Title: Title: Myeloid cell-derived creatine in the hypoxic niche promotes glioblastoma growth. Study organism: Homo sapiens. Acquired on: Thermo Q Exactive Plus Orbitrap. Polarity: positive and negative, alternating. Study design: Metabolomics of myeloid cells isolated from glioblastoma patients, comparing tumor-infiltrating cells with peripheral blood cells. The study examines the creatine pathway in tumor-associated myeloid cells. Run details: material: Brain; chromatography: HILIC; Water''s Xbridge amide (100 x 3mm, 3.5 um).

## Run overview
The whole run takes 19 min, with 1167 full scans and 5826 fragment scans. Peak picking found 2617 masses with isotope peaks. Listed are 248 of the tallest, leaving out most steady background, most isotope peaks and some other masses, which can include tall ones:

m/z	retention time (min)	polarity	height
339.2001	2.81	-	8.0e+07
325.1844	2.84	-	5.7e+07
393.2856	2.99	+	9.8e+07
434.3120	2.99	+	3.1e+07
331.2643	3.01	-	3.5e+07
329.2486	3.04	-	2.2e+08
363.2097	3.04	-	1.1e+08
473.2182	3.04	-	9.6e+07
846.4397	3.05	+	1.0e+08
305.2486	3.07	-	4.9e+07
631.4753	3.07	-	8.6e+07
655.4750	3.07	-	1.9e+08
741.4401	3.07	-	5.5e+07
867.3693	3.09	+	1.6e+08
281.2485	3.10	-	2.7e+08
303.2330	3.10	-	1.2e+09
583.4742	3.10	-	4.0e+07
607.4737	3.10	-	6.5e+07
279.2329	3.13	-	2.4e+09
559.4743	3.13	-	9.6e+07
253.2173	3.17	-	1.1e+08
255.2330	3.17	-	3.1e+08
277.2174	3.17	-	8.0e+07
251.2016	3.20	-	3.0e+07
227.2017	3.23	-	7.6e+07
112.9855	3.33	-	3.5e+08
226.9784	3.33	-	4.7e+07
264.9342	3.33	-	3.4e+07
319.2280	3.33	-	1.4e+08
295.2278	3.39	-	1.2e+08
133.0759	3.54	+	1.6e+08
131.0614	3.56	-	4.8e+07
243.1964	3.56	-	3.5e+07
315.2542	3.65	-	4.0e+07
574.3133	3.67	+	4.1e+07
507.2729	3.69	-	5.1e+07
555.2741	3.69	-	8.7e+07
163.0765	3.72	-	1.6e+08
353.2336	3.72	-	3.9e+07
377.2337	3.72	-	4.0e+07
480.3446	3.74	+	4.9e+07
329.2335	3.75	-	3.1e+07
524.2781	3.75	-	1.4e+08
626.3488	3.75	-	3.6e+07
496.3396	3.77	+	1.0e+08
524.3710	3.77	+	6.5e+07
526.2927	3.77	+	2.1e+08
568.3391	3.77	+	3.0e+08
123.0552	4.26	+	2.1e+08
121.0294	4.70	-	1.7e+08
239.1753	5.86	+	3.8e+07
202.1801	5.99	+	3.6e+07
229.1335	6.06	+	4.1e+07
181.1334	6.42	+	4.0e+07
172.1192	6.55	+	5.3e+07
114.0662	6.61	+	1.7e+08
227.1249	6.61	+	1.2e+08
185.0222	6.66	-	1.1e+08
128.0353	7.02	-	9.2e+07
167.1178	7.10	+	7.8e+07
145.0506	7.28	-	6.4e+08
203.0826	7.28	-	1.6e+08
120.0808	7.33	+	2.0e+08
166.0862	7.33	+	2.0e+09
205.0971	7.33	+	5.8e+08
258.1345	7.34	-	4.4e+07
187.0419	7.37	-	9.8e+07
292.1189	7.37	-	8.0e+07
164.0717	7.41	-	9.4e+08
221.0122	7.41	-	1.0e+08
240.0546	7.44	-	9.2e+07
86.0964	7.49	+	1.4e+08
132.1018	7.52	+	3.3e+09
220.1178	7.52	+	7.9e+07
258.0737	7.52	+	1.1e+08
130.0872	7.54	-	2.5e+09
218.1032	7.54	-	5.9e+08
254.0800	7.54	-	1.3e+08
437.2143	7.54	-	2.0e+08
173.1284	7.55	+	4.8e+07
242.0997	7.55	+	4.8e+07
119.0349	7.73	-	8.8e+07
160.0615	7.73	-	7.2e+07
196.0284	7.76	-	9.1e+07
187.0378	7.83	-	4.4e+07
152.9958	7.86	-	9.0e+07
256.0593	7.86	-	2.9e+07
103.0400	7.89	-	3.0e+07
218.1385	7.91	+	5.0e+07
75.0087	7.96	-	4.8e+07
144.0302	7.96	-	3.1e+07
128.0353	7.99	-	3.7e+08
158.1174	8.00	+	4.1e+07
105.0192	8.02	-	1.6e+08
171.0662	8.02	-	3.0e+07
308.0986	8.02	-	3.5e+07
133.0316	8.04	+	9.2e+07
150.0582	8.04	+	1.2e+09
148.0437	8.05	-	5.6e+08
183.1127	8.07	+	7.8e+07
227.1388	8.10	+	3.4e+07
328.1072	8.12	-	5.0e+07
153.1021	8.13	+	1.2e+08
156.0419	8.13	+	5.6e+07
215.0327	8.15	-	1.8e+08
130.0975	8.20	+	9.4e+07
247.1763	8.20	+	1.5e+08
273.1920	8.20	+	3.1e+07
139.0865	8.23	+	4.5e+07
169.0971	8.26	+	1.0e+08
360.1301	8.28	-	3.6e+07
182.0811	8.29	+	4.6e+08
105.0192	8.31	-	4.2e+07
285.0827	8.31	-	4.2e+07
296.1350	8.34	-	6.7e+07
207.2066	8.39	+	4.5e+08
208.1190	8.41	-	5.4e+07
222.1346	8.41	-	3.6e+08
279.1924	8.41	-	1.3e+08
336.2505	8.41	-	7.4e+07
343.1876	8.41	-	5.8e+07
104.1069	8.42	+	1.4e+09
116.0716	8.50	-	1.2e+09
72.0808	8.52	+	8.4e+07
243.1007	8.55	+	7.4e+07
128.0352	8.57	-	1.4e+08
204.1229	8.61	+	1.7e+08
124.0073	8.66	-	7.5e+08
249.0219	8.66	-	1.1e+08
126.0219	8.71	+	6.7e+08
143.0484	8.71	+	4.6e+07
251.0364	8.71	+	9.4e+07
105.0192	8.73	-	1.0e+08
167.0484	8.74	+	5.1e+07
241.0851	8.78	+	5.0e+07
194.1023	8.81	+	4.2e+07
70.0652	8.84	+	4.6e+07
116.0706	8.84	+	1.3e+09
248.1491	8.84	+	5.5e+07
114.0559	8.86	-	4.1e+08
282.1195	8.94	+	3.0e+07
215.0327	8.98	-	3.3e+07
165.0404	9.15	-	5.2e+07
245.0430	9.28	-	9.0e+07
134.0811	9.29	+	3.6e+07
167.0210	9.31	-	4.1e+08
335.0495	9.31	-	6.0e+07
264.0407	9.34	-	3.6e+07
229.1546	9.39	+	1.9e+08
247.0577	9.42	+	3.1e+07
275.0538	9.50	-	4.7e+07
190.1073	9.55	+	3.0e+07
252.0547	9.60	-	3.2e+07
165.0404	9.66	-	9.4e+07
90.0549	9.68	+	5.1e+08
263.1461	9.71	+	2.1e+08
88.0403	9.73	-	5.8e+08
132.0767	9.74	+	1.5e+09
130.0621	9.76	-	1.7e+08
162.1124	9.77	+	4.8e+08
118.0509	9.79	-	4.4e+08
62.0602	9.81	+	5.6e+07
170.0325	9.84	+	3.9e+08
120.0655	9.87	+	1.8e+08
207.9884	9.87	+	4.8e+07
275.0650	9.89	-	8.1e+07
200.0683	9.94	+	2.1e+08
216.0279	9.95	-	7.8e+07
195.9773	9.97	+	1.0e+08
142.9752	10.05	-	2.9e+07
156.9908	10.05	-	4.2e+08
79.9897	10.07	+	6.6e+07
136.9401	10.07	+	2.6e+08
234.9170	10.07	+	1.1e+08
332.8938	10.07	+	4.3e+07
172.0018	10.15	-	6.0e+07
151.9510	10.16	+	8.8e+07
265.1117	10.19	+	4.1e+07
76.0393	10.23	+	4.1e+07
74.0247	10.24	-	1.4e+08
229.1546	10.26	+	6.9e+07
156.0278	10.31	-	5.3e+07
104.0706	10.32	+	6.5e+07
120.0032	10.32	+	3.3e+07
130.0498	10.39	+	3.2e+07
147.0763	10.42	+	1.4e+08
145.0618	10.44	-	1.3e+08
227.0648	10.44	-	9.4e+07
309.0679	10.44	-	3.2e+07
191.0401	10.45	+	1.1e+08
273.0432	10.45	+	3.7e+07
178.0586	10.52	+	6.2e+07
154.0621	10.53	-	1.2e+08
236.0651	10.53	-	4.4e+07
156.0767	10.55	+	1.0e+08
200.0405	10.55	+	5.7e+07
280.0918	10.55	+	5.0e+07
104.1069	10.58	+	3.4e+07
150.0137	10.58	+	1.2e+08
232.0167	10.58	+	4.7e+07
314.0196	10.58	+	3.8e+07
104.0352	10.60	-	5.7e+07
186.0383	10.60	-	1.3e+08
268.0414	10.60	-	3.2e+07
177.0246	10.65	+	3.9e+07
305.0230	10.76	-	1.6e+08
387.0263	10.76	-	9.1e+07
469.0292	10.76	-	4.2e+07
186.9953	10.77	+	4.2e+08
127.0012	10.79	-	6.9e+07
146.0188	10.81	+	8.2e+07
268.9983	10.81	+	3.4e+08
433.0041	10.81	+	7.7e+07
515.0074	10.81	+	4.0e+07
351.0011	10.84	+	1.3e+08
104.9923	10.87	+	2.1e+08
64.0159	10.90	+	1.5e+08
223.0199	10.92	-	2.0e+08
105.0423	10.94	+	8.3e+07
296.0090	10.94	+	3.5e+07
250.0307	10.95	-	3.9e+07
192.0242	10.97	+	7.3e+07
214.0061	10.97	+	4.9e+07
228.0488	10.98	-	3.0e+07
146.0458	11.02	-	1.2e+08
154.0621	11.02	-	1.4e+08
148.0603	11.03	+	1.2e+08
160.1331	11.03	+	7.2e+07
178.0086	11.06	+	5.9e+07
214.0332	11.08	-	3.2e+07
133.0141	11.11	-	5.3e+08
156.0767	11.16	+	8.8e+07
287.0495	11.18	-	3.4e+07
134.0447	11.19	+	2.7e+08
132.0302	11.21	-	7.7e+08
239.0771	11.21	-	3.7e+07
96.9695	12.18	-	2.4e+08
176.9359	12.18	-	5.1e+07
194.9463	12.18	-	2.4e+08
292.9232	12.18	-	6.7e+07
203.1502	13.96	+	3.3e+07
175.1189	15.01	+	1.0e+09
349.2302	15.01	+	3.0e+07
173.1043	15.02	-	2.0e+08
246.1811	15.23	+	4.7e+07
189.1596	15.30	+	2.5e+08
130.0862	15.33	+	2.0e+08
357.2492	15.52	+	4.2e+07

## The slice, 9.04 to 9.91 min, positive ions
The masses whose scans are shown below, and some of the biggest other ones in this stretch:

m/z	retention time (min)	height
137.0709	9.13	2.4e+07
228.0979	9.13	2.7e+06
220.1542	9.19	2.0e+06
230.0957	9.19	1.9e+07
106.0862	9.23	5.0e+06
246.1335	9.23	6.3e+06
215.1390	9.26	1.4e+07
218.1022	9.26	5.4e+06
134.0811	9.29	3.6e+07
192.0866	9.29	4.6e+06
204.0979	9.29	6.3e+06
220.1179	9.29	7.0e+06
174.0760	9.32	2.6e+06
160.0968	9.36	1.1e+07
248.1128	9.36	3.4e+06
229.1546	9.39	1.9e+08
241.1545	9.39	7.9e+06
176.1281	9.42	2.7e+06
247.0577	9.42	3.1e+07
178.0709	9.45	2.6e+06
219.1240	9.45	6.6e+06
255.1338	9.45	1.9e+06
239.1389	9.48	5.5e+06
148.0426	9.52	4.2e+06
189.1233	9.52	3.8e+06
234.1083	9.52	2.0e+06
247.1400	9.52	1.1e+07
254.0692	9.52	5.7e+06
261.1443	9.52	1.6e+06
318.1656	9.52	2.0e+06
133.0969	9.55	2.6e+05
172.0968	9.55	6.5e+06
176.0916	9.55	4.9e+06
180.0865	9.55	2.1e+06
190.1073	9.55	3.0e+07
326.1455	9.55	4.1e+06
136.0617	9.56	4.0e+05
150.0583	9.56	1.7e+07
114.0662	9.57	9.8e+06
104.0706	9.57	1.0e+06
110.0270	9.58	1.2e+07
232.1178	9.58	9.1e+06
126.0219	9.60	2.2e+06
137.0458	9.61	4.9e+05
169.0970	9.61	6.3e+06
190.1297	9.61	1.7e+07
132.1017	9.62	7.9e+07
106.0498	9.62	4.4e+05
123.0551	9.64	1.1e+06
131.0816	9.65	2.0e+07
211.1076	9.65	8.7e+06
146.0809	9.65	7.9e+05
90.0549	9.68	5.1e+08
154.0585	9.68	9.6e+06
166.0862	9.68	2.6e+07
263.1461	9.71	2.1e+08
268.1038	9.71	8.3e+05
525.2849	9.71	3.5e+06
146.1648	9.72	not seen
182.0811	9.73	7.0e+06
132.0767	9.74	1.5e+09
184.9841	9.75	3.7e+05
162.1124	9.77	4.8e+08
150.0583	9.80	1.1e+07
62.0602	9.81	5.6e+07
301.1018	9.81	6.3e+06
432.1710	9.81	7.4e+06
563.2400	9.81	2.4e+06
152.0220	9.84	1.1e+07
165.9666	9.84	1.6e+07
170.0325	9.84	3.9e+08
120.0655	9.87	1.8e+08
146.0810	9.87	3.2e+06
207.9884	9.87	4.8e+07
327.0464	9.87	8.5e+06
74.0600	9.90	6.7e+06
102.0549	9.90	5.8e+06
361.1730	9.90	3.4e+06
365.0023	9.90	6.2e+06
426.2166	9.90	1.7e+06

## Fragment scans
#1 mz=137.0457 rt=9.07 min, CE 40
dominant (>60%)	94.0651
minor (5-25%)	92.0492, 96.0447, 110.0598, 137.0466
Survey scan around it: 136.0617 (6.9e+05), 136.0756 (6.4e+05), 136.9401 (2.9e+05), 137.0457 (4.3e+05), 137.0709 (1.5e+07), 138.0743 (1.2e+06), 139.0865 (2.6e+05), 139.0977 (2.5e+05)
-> Ion C5H5N4O+, likely [M+H]+ of C5H4N4O; structure open. The spectrum may be mixed.

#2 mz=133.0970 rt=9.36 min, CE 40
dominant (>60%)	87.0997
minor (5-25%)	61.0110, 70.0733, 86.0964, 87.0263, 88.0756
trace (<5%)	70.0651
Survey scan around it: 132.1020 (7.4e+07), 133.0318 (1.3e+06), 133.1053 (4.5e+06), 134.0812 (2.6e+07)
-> Composition C5H13N2O2+; not identified further. Much of the strong signal is not assigned to this ion. The spectrum may be mixed.

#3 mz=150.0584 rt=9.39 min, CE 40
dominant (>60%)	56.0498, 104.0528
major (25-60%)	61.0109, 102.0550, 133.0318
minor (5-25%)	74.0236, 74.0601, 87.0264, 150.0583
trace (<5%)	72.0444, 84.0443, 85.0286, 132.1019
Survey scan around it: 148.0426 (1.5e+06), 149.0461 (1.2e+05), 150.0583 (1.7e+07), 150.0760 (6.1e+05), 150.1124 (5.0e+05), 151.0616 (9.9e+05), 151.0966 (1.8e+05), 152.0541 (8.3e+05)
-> Putatively Methionine (C5H11NO2S, [M+H]+): CSCCC(N)C(=O)O. Compound class: Organic acids and derivatives / Carboxylic acids and derivatives.
Peaks:
- m/z 56.0498 C3H6N+ loss of C2H6O2S
- m/z 61.0109 C2H5S+ loss of C3H7NO2
- m/z 74.0236 C2H4NO2+ loss of C3H8S
- m/z 74.0601 C3H8NO+ loss of C2H4OS
- m/z 84.0443 C4H6NO+
- m/z 85.0286 C4H5O2+
- m/z 87.0264 C4H7S+ loss of CH5NO2
- m/z 102.0550 C4H8NO2+ loss of CH4S
- m/z 104.0528 C4H10NS+ loss of CH2O2
- m/z 133.0318 C5H9O2S+ loss of NH3
- m/z 150.0583 precursor

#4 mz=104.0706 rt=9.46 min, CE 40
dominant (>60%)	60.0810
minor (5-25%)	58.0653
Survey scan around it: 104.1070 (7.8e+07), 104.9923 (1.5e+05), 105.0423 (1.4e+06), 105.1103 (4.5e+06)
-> Ion C4H10NO2+, likely [M+H]+ of C4H9NO2; structure open. Estimated probability 0.74. The spectrum may be mixed.
Peaks:
- m/z 58.0653 C3H8N+ loss of CH2O2
- m/z 60.0810 C3H10N+ loss of CO2

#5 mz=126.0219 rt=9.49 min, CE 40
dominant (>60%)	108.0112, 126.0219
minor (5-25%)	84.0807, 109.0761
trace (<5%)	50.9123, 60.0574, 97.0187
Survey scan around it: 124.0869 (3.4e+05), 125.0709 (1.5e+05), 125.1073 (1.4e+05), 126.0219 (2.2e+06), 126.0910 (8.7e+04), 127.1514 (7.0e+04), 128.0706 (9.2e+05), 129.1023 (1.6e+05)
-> [M+H]+ of C2H7NO3S; best candidate, uncertain: Taurine, NCCS(=O)(=O)O. Estimated probability 0.61.
Peaks:
- m/z 108.0112 C2H6NO2S+ loss of H2O
- m/z 126.0219 precursor
Structure candidates for C2H7NO3S [M+H]+, most likely first:
- Taurine, NCCS(=O)(=O)O: 0.61
- not listed: 0.39

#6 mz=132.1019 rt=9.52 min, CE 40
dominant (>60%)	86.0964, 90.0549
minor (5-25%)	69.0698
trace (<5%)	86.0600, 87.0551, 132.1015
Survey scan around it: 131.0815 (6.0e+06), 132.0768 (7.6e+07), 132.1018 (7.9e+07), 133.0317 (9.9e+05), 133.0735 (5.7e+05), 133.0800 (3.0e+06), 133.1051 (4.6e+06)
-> Ion C6H14NO2+, likely [M+H]+ of C6H13NO2; structure open. Estimated probability 0.97. Class: Carboxylic acids and derivatives.
Peaks:
- m/z 69.0698 C5H9+ loss of CH5NO2
- m/z 86.0600 C4H8NO+ loss of C2H6O
- m/z 86.0964 C5H12N+ loss of CH2O2
- m/z 90.0549 C3H8NO2+ loss of C3H6
- m/z 132.1015 precursor
Structure candidates for C6H13NO2 [M+H]+, most likely first:
- Leucine, CC(C)CC(N)C(=O)O: 0.33
- Isoleucine, CCC(C)C(N)C(=O)O: 0.06
- not listed: 0.61

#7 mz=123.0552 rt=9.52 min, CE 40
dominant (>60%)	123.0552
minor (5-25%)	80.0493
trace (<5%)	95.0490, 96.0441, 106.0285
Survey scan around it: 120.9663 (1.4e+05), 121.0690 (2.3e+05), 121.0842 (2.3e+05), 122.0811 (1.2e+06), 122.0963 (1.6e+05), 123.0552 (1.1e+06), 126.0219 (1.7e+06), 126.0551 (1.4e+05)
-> Best structure, with high confidence: Nicotinamide, NC(=O)c1cccnc1 (C6H6N2O, [M+H]+). Estimated probability 0.93. Class: Pyridines and derivatives.
Peaks:
- m/z 80.0493 C5H6N+ loss of HNCO
- m/z 96.0441 C5H6NO+ loss of HCN
- m/z 106.0285 C6H4NO+ loss of NH3
- m/z 123.0552 precursor
Structure candidates for C6H6N2O [M+H]+, most likely first:
- Nicotinamide, NC(=O)c1cccnc1: 0.93
- not listed: 0.07

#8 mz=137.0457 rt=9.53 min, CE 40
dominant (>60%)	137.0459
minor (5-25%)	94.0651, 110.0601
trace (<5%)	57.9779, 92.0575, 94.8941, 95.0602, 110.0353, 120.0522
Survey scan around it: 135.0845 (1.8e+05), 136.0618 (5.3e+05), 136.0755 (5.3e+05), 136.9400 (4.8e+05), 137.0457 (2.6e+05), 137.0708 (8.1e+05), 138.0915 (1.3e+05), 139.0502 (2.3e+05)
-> Tentative composition C5H5N4O+. This spectrum alone may not be enough to confirm it. The spectrum may be mixed.

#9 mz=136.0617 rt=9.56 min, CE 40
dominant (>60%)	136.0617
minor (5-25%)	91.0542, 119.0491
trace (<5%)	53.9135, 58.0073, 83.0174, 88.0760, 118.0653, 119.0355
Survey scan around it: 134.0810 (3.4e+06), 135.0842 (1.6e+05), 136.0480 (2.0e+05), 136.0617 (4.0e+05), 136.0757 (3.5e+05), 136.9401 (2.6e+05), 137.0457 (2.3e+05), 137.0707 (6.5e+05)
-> Composition C5H6N5+; not identified further. The spectrum may be mixed.

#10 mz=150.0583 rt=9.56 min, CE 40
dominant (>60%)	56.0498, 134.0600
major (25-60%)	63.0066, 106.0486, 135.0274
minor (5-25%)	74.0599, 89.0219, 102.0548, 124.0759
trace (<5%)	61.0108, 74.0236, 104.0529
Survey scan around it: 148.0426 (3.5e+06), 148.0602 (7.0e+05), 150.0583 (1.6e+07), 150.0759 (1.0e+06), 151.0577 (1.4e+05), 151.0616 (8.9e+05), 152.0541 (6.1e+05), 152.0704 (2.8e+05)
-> Composition C5H12NO2S+; not identified further. Much of the strong signal is not assigned to this ion.

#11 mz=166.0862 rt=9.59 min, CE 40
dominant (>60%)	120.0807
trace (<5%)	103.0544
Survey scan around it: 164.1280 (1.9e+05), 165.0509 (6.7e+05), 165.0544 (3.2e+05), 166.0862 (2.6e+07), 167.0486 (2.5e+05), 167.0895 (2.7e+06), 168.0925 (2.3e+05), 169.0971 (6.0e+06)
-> Best structure, with high confidence: Phenylalanine, NC(Cc1ccccc1)C(=O)O (C9H11NO2, [M+H]+). Estimated probability 0.94. Class: Carboxylic acids and derivatives.
Peaks:
- m/z 103.0544 C8H7+ loss of CH5NO2
- m/z 120.0807 C8H10N+ phenylalanine immonium
Structure candidates for C9H11NO2 [M+H]+, most likely first:
- Phenylalanine, NC(Cc1ccccc1)C(=O)O: 0.94
- not listed: 0.06

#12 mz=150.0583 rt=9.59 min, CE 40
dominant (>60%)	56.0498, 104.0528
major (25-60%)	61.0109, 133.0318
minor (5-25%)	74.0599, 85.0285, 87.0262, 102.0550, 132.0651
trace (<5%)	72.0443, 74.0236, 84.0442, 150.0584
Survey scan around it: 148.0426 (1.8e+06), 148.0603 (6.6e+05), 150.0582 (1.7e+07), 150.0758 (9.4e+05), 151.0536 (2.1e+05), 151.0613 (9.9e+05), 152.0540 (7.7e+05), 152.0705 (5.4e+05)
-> Neutral formula C5H11NO2S ([M+H]+); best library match Methionine, SMILES CSCCC(N)C(=O)O. Isomers are not excluded. (Organic acids and derivatives > Carboxylic acids and derivatives).
Peaks:
- m/z 56.0498 C3H6N+ loss of C2H6O2S
- m/z 61.0109 C2H5S+ loss of C3H7NO2
- m/z 74.0236 C2H4NO2+ loss of C3H8S
- m/z 74.0599 C3H8NO+ loss of C2H4OS
- m/z 84.0442 C4H6NO+
- m/z 85.0285 C4H5O2+
- m/z 87.0262 C4H7S+ loss of CH5NO2
- m/z 102.0550 C4H8NO2+ loss of CH4S
- m/z 104.0528 C4H10NS+ loss of CH2O2
- m/z 133.0318 C5H9O2S+ loss of NH3
- m/z 150.0584 precursor

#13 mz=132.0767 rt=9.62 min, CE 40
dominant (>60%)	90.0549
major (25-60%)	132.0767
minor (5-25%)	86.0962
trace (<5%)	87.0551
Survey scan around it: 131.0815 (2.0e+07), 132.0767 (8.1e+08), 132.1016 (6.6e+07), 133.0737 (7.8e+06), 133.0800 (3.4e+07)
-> [M+H]+ of C4H9N3O2, probably Creatine, CN(CC(=O)O)C(=N)N. Estimated probability 0.89. Class: Carboxylic acids and derivatives.
Peaks:
- m/z 90.0549 C3H8NO2+ loss of CH2N2
- m/z 132.0767 precursor
Structure candidates for C4H9N3O2 [M+H]+, most likely first:
- Creatine, CN(CC(=O)O)C(=N)N: 0.89
- not listed: 0.11

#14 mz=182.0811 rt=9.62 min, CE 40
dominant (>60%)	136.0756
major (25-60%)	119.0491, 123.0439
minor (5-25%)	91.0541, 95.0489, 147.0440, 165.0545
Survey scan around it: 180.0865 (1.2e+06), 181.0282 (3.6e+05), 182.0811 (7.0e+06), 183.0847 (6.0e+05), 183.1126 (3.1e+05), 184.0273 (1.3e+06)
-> Putatively Tyrosine (C9H11NO3, [M+H]+): NC(Cc1ccc(O)cc1)C(=O)O. Class: Organic acids and derivatives / Carboxylic acids and derivatives.
Peaks:
- m/z 91.0541 C7H7+ loss of C2H5NO3
- m/z 95.0489 C6H7O+ loss of C3H5NO2
- m/z 119.0491 C8H7O+ loss of CH5NO2
- m/z 123.0439 C7H7O2+ loss of C2H5NO
- m/z 136.0756 C8H10NO+ loss of CH2O2
- m/z 147.0440 C9H7O2+ loss of H2O + NH3
- m/z 165.0545 C9H9O3+ loss of NH3

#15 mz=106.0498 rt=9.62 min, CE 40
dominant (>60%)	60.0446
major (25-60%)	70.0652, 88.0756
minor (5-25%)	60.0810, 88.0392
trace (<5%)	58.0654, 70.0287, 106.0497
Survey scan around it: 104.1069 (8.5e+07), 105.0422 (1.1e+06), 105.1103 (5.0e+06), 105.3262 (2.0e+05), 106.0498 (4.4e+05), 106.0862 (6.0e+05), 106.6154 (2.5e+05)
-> Tentatively SERINE, NC(CO)C(=O)O or a related isomer (C3H7NO3, [M+H]+). Estimated probability 0.67. Class: Carboxylic acids and derivatives. The spectrum may be mixed.
Peaks:
- m/z 60.0446 C2H6NO+ loss of CH2O2
- m/z 88.0392 C3H6NO2+ loss of H2O
- m/z 106.0497 precursor
Structure candidates for C3H7NO3 [M+H]+, most likely first:
- SERINE, NC(CO)C(=O)O: 0.42
- not listed: 0.58

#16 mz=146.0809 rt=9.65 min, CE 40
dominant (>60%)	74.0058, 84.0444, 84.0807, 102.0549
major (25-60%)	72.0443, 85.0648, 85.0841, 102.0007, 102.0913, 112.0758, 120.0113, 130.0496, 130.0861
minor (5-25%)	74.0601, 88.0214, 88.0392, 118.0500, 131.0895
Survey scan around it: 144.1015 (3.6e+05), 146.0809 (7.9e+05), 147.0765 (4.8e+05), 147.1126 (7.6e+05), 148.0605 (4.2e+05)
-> Tentative composition C6H12NO3+. Estimated probability 0.89.
Peaks:
- m/z 72.0443 C3H6NO+ loss of C3H6O2
- m/z 74.0601 C3H8NO+ loss of C3H4O2
- m/z 84.0444 C4H6NO+ loss of C2H6O2
- m/z 84.0807 C5H10N+ loss of CH2O3
- m/z 85.0648 C5H9O+ loss of CH3NO2
- m/z 88.0392 C3H6NO2+ loss of C3H6O
- m/z 102.0549 C4H8NO2+ loss of C2H4O
- m/z 102.0913 C5H12NO+ loss of CO2
- m/z 118.0500 C4H8NO3+ loss of C2H4
- m/z 130.0496 C5H8NO3+ loss of CH4

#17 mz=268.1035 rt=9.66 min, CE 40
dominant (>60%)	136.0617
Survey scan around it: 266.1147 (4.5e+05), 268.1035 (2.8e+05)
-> Tentatively Adenosine, Nc1ncnc2c1ncn2C1OC(CO)C(O)C1O or a related isomer (C10H13N5O4, [M+H]+). Estimated probability 0.54.
Peaks:
- m/z 136.0617 C5H6N5+
Structure candidates for C10H13N5O4 [M+H]+, most likely first:
- Adenosine, Nc1ncnc2c1ncn2C1OC(CO)C(O)C1O: 0.38
- not listed: 0.62

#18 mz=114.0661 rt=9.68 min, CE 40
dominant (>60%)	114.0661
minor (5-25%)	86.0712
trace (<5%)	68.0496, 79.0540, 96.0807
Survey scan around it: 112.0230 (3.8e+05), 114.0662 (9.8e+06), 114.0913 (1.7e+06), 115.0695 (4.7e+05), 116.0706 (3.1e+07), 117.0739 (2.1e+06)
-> Ion C4H8N3O+, likely [M+H]+ of C4H7N3O; structure open. Estimated probability 0.78.
Peaks:
- m/z 86.0712 C3H8N3+ loss of CO
- m/z 114.0661 precursor
Structure candidates for C4H7N3O [M+H]+, most likely first:
- Creatinine, CN1CC(=O)NC1=N: 0.11
- not listed: 0.89

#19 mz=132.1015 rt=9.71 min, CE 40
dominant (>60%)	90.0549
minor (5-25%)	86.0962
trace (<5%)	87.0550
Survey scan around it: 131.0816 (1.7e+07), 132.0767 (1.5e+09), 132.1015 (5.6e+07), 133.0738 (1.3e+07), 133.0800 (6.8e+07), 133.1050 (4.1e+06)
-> Ion C6H14NO2+, likely [M+H]+ of C6H13NO2; structure open. Estimated probability 0.99. Class: Carboxylic acids and derivatives.
Peaks:
- m/z 86.0962 C5H12N+ loss of CH2O2
- m/z 90.0549 C3H8NO2+ loss of C3H6
Structure candidates for C6H13NO2 [M+H]+, most likely first:
- 2-(propan-2-ylamino)propanoic acid, CC(C)NC(C)C(=O)O: 0.06
- Leucine, CC(C)CC(N)C(=O)O: 0.05
- not listed: 0.89

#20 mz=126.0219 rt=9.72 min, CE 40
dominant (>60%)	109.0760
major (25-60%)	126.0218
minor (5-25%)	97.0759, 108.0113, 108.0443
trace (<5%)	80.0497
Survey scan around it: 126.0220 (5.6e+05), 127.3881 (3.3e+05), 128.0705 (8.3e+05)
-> Composition C2H8NO3S+; not identified further.

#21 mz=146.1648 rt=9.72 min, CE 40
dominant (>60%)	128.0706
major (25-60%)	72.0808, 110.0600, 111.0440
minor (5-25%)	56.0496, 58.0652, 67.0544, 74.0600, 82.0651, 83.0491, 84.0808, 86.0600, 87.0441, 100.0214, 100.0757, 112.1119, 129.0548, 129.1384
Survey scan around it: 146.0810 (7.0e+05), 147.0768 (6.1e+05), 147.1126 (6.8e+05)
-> Composition C7H20N3+; not identified further. Much of the strong signal is not assigned to this ion.

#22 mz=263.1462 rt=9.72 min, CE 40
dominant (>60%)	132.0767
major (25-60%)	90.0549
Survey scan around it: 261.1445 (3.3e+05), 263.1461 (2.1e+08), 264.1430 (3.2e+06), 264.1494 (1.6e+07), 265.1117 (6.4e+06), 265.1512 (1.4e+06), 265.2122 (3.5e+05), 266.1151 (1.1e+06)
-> Appears at about the same time as scan 13, and the two masses fit one molecule, C4H9N3O2, as [M+H]+ there and [2M+H]+ here. The ion is then C8H19N6O4+.
Peaks:
- m/z 90.0549 C3H8NO2+
- m/z 132.0767 C4H10N3O2+

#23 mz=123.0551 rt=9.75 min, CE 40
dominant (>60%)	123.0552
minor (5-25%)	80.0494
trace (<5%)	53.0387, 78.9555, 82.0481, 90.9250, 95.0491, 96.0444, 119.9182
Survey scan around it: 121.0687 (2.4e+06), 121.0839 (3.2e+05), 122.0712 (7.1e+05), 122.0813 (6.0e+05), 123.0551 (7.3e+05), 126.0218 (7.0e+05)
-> Tentatively Nicotinamide, NC(=O)c1cccnc1 or a related isomer (C6H6N2O, [M+H]+). Estimated probability 0.60. Class: Pyridines and derivatives.
Peaks:
- m/z 53.0387 C4H5+ loss of C2H2N2O
- m/z 80.0494 C5H6N+ loss of HNCO
- m/z 96.0444 C5H6NO+ loss of HCN
- m/z 123.0552 precursor
Structure candidates for C6H6N2O [M+H]+, most likely first:
- Nicotinamide, NC(=O)c1cccnc1: 0.43
- Isonicotinamide, NC(=O)c1ccncc1: 0.05
- not listed: 0.52

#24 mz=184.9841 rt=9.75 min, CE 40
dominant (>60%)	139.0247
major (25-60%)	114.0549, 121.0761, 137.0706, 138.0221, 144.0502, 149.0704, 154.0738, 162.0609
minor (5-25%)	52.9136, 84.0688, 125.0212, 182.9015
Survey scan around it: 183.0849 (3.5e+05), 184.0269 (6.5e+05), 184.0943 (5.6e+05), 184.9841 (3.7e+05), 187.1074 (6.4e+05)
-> Unknown.

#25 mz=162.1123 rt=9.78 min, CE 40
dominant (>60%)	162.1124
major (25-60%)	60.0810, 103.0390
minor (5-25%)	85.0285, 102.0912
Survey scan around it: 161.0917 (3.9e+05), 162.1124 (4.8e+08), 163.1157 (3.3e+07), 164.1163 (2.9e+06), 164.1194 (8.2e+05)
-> Composition C7H16NO3+; not identified further. May be an in-source fragment. Estimated probability 1.00.
Peaks:
- m/z 60.0810 C3H10N+
- m/z 85.0285 C4H5O2+
- m/z 102.0912 C5H12NO+ loss of C2H4O2
- m/z 103.0390 C4H7O3+ loss of C3H9N
- m/z 162.1124 precursor

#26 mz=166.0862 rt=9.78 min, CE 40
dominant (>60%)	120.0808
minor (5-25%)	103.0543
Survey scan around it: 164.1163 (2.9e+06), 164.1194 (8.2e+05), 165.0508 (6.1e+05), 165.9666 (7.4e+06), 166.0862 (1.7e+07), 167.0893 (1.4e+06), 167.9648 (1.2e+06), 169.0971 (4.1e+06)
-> Best structure, with high confidence: Phenylalanine, NC(Cc1ccccc1)C(=O)O (C9H11NO2, [M+H]+). Estimated probability 0.94. Class: Carboxylic acids and derivatives.
Peaks:
- m/z 103.0543 C8H7+ loss of CH5NO2
- m/z 120.0808 C8H10N+ phenylalanine immonium
Structure candidates for C9H11NO2 [M+H]+, most likely first:
- Phenylalanine, NC(Cc1ccccc1)C(=O)O: 0.94
- not listed: 0.06

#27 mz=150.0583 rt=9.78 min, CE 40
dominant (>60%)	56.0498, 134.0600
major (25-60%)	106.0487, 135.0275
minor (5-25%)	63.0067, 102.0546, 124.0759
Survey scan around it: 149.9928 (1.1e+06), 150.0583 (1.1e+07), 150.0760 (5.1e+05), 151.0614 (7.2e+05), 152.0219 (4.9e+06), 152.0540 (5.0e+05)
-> Composition C5H12NO2S+; not identified further. Much of the strong signal is not assigned to this ion.

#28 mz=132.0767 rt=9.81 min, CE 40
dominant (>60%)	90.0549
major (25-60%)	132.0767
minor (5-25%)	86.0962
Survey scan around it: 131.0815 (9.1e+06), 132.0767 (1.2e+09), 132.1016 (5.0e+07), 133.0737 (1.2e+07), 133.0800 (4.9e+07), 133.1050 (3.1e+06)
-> [M+H]+ of C4H9N3O2, probably Creatine, CN(CC(=O)O)C(=N)N. Estimated probability 0.88. Class: Carboxylic acids and derivatives.
Peaks:
- m/z 90.0549 C3H8NO2+ loss of CH2N2
- m/z 132.0767 precursor
Structure candidates for C4H9N3O2 [M+H]+, most likely first:
- Creatine, CN(CC(=O)O)C(=N)N: 0.88
- not listed: 0.12

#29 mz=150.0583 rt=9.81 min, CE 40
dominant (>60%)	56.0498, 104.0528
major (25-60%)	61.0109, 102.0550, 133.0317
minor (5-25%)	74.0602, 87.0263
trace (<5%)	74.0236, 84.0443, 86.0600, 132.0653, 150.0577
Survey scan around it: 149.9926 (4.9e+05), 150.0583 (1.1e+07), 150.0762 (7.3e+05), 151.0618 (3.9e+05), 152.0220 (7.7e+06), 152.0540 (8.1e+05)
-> Putatively Methionine (C5H11NO2S, [M+H]+): CSCCC(N)C(=O)O. Compound class: Carboxylic acids and derivatives.
Peaks:
- m/z 56.0498 C3H6N+ loss of C2H6O2S
- m/z 61.0109 C2H5S+ loss of C3H7NO2
- m/z 74.0236 C2H4NO2+ loss of C3H8S
- m/z 74.0602 C3H8NO+ loss of C2H4OS
- m/z 84.0443 C4H6NO+
- m/z 87.0263 C4H7S+ loss of CH5NO2
- m/z 102.0550 C4H8NO2+ loss of CH4S
- m/z 104.0528 C4H10NS+ loss of CH2O2
- m/z 133.0317 C5H9O2S+ loss of NH3
- m/z 150.0577 precursor

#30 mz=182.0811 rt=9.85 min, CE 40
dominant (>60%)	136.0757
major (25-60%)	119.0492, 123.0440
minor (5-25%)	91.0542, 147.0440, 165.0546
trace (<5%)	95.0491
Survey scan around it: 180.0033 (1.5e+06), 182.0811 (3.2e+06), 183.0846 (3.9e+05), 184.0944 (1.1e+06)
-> Tyrosine, C9H11NO3, [M+H]+, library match (level 2). SMILES NC(Cc1ccc(O)cc1)C(=O)O No standard was run, so an isomer is possible. Compound class: Organic acids and derivatives / Carboxylic acids and derivatives.
Peaks:
- m/z 91.0542 C7H7+ loss of C2H5NO3
- m/z 95.0491 C6H7O+ loss of C3H5NO2
- m/z 119.0492 C8H7O+ loss of CH5NO2
- m/z 123.0440 C7H7O2+ loss of C2H5NO
- m/z 136.0757 C8H10NO+ loss of CH2O2
- m/z 147.0440 C9H7O2+ loss of H2O + NH3
- m/z 165.0546 C9H9O3+ loss of NH3

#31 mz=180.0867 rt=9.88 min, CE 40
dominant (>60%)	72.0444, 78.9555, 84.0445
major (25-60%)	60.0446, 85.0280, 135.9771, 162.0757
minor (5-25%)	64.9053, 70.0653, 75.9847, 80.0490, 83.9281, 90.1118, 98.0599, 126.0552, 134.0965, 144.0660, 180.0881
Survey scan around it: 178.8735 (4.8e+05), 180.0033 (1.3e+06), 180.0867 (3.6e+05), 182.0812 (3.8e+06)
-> Ion C6H14NO5+, likely [M+H]+ of C6H13NO5; structure open. Estimated probability 0.87. The spectrum may be mixed.
Peaks:
- m/z 60.0446 C2H6NO+
- m/z 70.0653 C4H8N+
- m/z 72.0444 C3H6NO+
- m/z 80.0490 C5H6N+
- m/z 84.0445 C4H6NO+
- m/z 85.0280 C4H5O2+
- m/z 98.0599 C5H8NO+
- m/z 126.0552 C6H8NO2+ loss of 3 H2O
- m/z 144.0660 C6H10NO3+ loss of 2 H2O
- m/z 162.0757 C6H12NO4+ loss of H2O
- m/z 180.0881 precursor
Structure candidates for C6H13NO5 [M+H]+, most likely first:
- Glucosamine, NC1C(O)OC(CO)C(O)C1O: 0.29
- Nojirimycin, OCC1NC(O)C(O)C(O)C1O: 0.08
- 3-amino-3-deoxy-glucopyranose, NC1C(O)C(O)OC(CO)C1O: 0.08
- 2-amino-3,4,5,6-tetrahydroxyhexanal, NC(C=O)C(O)C(O)C(O)CO: 0.06
- Kanosamine, NC(C(O)C=O)C(O)C(O)CO: 0.03
- not listed: 0.46

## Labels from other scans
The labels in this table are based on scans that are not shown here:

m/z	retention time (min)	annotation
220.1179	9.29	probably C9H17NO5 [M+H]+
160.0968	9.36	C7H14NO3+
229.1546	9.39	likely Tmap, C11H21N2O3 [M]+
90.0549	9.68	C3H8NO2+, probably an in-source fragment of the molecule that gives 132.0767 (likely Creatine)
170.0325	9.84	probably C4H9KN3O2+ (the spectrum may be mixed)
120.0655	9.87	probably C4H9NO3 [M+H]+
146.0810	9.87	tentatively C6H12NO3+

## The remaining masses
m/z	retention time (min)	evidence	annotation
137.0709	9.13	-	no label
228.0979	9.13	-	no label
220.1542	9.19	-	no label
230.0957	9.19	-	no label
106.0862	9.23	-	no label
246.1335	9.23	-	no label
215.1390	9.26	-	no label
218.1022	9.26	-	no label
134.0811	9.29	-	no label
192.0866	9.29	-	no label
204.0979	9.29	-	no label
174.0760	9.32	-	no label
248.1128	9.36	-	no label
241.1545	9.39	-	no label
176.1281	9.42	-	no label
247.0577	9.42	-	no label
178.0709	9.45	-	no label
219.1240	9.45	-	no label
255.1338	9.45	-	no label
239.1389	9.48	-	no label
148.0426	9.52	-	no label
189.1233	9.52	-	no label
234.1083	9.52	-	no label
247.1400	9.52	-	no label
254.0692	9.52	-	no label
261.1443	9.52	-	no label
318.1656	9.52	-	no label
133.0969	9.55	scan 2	probably C5H13N2O2+ (the spectrum may be mixed)
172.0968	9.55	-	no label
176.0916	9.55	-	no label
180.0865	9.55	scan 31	probably C6H13NO5 [M+H]+ (the spectrum may be mixed)
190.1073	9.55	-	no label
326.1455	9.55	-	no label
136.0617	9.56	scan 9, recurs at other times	probably C5H6N5+ (the spectrum may be mixed) (perhaps background, or a peak's tail)
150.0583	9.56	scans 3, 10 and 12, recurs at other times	putatively Methionine, C5H11NO2S [M+H]+ (perhaps background, or a peak's tail)
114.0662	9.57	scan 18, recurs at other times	probably C4H7N3O [M+H]+ (perhaps background, or a peak's tail)
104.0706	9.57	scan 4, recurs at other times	probably C4H9NO2 [M+H]+ (the spectrum may be mixed) (perhaps background, or a peak's tail)
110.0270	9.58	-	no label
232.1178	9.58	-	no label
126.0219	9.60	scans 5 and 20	tentatively Taurine, C2H7NO3S [M+H]+
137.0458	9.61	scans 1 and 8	probably C5H4N4O [M+H]+ (the spectrum may be mixed)
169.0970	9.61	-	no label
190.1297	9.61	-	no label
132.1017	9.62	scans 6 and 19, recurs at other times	probably C6H13NO2 [M+H]+ (perhaps background, or a peak's tail)
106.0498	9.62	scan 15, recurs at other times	tentatively SERINE or an isomer, C3H7NO3 [M+H]+ (the spectrum may be mixed) (perhaps background, or a peak's tail)
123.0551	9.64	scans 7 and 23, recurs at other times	Nicotinamide, C6H6N2O [M+H]+ (perhaps background, or a peak's tail)
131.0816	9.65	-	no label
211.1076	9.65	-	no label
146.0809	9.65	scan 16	tentatively C6H12NO3+
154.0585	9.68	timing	probably [M+Na]+ of the molecule that gives 132.0767 (likely Creatine)
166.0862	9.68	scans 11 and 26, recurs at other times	Phenylalanine, C9H11NO2 [M+H]+ (perhaps background, or a peak's tail)
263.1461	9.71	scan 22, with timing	probably [2M+H]+ of the molecule that gives 132.0767 (likely Creatine)
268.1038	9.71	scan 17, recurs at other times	tentatively Adenosine or an isomer, C10H13N5O4 [M+H]+ (perhaps background, or a peak's tail)
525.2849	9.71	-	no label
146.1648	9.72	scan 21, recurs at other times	probably C7H20N3+ (the spectrum may be mixed) (not in the survey scan, so doubtful) (perhaps background, or a peak's tail)
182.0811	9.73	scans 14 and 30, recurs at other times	putatively Tyrosine, C9H11NO3 [M+H]+ (perhaps background, or a peak's tail)
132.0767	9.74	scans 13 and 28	likely Creatine, C4H9N3O2 [M+H]+
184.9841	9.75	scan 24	no label
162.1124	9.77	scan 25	C7H16NO3+
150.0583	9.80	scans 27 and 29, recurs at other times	putatively Methionine, C5H11NO2S [M+H]+ (perhaps background, or a peak's tail)
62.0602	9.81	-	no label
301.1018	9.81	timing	probably [2M+K]+ of the molecule that gives 132.0767 (likely Creatine)
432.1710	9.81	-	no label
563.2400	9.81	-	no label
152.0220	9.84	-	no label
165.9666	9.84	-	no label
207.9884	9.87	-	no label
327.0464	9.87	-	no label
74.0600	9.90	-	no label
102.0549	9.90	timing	probably [M+H-H2O]+ of the molecule that gives 120.0655 (C4H9NO3)
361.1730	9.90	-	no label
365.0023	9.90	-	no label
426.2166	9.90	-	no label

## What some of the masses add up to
- At 9.74 min, 5 masses probably come from one molecule, likely Creatine (C4H9N3O2): 132.0767 [M+H]+, 154.0585 [M+Na]+, 263.1461 [2M+H]+, 301.1018 [2M+K]+ and 90.0549 fragment.
- At 9.87 min, 2 masses probably come from one molecule, C4H9NO3: 120.0655 [M+H]+ and 102.0549 [M+H-H2O]+.